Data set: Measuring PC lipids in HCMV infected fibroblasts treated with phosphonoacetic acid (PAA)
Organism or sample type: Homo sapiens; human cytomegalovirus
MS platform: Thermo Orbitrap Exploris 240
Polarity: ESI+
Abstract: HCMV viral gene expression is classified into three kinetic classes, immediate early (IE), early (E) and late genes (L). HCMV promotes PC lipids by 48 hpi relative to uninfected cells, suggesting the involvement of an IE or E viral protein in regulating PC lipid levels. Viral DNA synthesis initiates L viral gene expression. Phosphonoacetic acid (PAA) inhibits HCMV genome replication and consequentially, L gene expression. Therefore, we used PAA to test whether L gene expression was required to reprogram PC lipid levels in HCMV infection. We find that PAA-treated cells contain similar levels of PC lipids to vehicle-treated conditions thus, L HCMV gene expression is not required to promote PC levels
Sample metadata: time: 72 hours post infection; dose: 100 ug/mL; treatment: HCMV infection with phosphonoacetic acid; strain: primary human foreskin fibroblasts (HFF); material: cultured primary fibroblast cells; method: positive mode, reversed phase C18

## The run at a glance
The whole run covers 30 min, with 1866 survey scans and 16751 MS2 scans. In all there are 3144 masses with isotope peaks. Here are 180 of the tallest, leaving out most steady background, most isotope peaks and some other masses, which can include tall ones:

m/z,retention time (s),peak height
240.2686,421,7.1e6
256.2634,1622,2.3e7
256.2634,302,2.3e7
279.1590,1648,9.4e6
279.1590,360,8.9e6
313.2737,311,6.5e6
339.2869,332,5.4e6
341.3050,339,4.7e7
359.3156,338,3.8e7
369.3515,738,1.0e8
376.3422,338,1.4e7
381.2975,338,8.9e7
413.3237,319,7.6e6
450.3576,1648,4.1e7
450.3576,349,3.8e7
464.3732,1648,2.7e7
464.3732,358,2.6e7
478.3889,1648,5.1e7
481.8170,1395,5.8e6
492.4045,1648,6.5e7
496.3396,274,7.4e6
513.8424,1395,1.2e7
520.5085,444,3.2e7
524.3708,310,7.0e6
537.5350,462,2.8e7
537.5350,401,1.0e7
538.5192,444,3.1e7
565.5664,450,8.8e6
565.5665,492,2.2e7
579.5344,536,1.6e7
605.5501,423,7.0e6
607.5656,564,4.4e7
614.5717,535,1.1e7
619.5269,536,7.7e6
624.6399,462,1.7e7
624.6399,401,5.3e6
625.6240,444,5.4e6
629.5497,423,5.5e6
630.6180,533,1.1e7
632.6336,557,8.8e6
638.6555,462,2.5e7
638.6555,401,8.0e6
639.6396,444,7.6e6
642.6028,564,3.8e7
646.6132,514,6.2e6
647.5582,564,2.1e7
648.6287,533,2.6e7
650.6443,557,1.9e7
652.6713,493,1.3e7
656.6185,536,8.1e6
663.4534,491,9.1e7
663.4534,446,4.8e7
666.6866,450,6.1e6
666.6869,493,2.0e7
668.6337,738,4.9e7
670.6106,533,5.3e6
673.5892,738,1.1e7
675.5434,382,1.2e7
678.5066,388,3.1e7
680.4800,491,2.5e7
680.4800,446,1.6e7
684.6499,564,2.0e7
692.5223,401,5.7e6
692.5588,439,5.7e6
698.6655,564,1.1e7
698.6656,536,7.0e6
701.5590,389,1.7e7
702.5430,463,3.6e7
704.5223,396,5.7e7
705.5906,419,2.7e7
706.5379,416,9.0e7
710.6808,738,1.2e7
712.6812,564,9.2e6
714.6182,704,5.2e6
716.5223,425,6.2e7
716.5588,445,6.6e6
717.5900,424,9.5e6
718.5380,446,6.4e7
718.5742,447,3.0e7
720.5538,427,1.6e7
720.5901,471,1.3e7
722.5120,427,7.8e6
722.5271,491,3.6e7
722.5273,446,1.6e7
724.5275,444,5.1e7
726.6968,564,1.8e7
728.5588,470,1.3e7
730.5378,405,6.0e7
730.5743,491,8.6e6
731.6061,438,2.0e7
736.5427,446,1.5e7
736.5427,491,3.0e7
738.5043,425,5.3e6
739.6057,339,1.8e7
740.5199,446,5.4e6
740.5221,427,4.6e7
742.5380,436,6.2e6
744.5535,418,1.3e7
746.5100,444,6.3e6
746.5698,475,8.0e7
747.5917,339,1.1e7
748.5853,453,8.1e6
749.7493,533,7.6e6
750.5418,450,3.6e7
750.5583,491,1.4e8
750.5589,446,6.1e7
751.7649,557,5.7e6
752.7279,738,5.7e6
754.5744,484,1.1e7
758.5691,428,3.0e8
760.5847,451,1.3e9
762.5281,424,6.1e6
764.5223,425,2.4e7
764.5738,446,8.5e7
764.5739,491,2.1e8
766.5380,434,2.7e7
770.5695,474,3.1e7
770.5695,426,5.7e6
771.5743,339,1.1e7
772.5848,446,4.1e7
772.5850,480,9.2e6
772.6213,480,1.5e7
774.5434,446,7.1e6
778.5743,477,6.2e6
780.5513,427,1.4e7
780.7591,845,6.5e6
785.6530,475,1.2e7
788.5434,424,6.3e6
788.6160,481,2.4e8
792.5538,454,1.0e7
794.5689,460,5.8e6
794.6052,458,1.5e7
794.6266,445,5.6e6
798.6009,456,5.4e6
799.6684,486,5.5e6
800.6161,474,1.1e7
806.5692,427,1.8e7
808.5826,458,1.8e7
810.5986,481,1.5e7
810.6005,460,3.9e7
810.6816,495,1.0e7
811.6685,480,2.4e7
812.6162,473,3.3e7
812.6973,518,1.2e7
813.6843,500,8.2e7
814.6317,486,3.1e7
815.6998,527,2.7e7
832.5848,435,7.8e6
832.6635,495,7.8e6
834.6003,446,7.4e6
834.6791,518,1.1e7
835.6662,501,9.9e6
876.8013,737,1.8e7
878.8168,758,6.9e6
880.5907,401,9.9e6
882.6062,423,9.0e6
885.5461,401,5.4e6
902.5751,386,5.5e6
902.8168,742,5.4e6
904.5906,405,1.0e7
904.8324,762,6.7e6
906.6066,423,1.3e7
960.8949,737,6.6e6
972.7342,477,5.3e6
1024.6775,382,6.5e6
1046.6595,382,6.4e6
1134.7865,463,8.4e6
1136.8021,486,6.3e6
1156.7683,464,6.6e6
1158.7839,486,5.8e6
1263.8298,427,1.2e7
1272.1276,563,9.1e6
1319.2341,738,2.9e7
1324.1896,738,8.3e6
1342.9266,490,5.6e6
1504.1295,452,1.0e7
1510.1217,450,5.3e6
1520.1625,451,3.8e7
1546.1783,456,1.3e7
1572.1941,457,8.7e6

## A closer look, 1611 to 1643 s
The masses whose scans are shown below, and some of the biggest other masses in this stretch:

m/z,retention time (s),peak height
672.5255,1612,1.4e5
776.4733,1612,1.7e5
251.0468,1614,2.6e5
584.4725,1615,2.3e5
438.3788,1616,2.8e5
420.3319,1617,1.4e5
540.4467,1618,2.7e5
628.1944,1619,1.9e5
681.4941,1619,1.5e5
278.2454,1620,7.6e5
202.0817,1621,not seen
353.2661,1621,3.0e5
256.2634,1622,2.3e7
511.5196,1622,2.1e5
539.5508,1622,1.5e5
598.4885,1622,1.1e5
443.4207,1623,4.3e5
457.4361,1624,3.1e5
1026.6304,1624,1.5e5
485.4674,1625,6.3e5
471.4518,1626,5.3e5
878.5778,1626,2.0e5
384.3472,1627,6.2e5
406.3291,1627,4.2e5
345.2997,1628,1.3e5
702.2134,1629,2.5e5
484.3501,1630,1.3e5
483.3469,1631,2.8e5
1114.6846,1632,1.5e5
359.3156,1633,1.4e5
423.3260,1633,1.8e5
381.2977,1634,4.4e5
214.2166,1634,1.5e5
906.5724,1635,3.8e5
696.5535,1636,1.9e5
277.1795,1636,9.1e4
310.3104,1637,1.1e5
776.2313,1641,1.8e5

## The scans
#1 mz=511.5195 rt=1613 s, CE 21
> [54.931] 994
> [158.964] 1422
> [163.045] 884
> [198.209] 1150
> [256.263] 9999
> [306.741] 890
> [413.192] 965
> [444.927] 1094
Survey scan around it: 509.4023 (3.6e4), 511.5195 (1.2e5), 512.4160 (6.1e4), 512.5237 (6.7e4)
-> The ion is C32H67N2O2+. A better scan would help confirm this.
Assigned peaks:
  256.263 C16H34NO+

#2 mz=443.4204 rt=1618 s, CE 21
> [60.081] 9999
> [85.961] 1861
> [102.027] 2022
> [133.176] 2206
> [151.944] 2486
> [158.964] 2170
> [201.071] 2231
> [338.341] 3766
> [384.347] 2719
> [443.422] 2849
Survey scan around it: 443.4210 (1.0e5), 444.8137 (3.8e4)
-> The ion is C26H55N2O3+.
Assigned peaks:
  60.081 C3H10N+
  338.341 C22H44NO+
  384.347 C23H46NO3+ (loss of C3H9N)
  443.422 C26H55N2O3+ (precursor)

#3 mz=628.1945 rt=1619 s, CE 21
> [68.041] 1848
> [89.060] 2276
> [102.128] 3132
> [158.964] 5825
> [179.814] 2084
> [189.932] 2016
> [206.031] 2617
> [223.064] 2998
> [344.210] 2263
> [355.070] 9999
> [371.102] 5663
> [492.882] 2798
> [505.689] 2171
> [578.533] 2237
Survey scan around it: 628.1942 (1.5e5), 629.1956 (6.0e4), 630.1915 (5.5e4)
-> Likely siloxane background ion. A better scan would help confirm this.

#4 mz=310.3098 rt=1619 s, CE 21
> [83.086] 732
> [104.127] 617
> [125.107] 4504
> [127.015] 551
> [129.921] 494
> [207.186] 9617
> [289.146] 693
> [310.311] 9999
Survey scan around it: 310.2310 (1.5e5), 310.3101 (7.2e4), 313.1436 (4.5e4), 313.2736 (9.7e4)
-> Formula: undetermined. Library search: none. The spectrum may be mixed.

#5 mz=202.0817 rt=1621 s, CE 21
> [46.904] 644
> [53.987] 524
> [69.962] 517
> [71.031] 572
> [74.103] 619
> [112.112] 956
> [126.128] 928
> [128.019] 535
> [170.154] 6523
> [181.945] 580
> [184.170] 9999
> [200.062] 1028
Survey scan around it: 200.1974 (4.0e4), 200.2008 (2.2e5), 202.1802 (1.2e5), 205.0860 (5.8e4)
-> Formula: undetermined. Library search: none.

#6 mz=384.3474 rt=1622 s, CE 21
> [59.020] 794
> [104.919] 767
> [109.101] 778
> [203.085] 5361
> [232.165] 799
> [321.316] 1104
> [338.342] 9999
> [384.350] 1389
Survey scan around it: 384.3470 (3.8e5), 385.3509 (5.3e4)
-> The ion is C23H46NO3+.
Assigned peaks:
  109.101 C8H13+
  338.342 C22H44NO+ (loss of CH2O2)
  384.350 C23H46NO3+ (precursor)

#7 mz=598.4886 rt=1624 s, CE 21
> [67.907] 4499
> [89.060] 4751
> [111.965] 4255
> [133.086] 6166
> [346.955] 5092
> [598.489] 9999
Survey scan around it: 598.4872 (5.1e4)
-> Tentatively CCCCCCCCCCCCCCCOCCOCCOCCOCCOCCOCCOCCOCCO or a related isomer (C31H64O9, [M+NH4]+).

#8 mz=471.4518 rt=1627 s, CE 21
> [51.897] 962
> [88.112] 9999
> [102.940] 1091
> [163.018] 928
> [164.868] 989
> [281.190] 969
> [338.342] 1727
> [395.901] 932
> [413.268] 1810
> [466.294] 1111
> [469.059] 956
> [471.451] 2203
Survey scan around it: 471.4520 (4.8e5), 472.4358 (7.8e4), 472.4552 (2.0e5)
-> Candidate ion formulas, none certain: C28H59N2O3+ 0.42. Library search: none.

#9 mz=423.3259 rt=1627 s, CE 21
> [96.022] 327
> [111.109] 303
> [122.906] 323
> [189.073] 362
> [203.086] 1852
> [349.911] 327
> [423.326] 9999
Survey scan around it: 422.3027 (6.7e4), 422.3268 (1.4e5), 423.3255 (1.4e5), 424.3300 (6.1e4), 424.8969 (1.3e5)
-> Candidate ion formulas, none certain: C29H43O2+ 0.11. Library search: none.

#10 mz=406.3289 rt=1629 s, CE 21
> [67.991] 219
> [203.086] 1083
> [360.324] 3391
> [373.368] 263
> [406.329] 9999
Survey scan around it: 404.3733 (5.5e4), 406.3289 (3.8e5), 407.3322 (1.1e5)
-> The ion is C23H45NNaO3+. Another ion of the same compound would help confirm this.
Assigned peaks:
  360.324 C22H43NNaO+ (loss of CH2O2)
  406.329 C23H45NNaO3+ (precursor)

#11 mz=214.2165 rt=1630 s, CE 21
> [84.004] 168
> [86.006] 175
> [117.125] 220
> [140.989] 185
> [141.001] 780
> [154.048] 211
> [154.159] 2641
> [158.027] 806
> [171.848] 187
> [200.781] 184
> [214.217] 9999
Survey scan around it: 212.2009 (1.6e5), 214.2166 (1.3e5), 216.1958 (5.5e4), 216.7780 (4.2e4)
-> Best ion formula, uncertain: C13H28NO+. A better scan would help confirm this.
Assigned peaks:
  154.159 C10H20N+ (loss of C3H8O)
  214.217 C13H28NO+ (precursor)

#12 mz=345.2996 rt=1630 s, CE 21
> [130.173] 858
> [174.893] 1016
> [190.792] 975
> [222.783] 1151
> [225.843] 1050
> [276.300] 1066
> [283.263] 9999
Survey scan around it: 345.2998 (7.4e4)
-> Best ion formula, uncertain: C20H41O4+. Likely class: Fatty Acyls.
Assigned peaks:
  283.263 C18H35O2+ (loss of C2H6O2)
Candidates for C20H40O4 [M+H]+, with the chance of each:
  2-(2-hydroxyethoxy)ethyl hexadecanoate, CCCCCCCCCCCCCCCC(=O)OCCOCCO (27%)
  14-(1-hydroxyethoxy)-3,3,14-trimethylpentadecanoic acid, CC(O)OC(C)(C)CCCCCCCCCCC(C)(C)CC(=O)O (3%)
  not listed (70%)

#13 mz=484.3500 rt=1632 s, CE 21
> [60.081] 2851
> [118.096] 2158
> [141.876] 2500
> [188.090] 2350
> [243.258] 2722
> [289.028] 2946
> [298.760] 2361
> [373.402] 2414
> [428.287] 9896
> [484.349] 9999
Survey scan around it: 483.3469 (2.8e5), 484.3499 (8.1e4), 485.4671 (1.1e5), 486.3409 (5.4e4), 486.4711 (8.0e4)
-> Best ion formula, uncertain: C31H47O4+. What was isolated is the M+1 isotope of that ion.

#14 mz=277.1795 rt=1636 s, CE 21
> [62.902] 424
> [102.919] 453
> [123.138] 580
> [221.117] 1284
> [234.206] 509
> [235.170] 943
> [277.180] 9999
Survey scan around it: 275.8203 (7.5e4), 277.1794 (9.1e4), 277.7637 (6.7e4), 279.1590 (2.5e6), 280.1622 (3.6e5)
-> Best ion formula, uncertain: C17H25O3+.
Assigned peaks:
  221.117 C13H17O3+ (loss of C4H8)
  235.170 C15H23O2+ (loss of C2H2O)
  277.180 C17H25O3+ (precursor)

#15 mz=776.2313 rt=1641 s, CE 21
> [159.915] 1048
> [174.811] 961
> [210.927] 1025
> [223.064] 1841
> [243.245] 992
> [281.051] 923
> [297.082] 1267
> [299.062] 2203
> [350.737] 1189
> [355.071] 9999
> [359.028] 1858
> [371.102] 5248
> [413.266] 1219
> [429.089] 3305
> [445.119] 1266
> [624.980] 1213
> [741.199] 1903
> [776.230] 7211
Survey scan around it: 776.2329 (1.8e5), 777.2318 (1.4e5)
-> Likely siloxane background ion.

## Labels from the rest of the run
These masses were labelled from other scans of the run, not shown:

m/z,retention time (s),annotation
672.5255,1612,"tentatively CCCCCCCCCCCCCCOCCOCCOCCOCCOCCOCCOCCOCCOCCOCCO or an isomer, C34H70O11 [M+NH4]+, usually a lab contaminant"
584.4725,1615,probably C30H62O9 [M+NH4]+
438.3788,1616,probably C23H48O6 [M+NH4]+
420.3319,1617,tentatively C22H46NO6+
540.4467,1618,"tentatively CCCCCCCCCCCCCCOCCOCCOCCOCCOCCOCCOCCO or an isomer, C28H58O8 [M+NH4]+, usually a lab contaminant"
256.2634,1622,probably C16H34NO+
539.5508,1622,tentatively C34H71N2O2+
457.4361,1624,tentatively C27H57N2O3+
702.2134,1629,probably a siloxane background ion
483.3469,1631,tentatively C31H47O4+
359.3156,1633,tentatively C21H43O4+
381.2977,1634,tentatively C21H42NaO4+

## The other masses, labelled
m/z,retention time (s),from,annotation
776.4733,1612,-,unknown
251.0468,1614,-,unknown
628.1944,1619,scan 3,probably a siloxane background ion
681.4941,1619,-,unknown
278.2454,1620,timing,probably [M+Na]+ of the molecule that gives 256.2634 (C16H33NO)
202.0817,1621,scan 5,unknown
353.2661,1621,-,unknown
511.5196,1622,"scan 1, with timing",probably [2M+H]+ of the molecule that gives 256.2634 (C16H33NO)
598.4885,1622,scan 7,"tentatively CCCCCCCCCCCCCCCOCCOCCOCCOCCOCCOCCOCCOCCO or an isomer, C31H64O9 [M+NH4]+, usually a lab contaminant"
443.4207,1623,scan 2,C26H55N2O3+
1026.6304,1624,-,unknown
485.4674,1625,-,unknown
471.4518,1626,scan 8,unknown
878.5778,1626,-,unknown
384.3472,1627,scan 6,C23H46NO3+
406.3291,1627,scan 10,probably C23H45NNaO3+
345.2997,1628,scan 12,tentatively C20H41O4+
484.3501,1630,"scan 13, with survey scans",probably an isotope peak of 483.3469
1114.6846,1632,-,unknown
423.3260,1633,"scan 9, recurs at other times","unknown (perhaps background, or a peak's tail)"
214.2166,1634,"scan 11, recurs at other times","tentatively C13H28NO+ (perhaps background, or a peak's tail)"
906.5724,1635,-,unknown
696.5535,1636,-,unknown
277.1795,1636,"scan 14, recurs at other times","tentatively C17H25O3+ (perhaps background, or a peak's tail)"
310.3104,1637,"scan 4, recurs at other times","unknown (perhaps background, or a peak's tail)"
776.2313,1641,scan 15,probably a siloxane background ion

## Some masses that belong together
- At 1622 s, 3 masses probably come from one molecule, C16H33NO: 256.2634 [M+H]+, 278.2454 [M+Na]+ and 511.5196 [2M+H]+.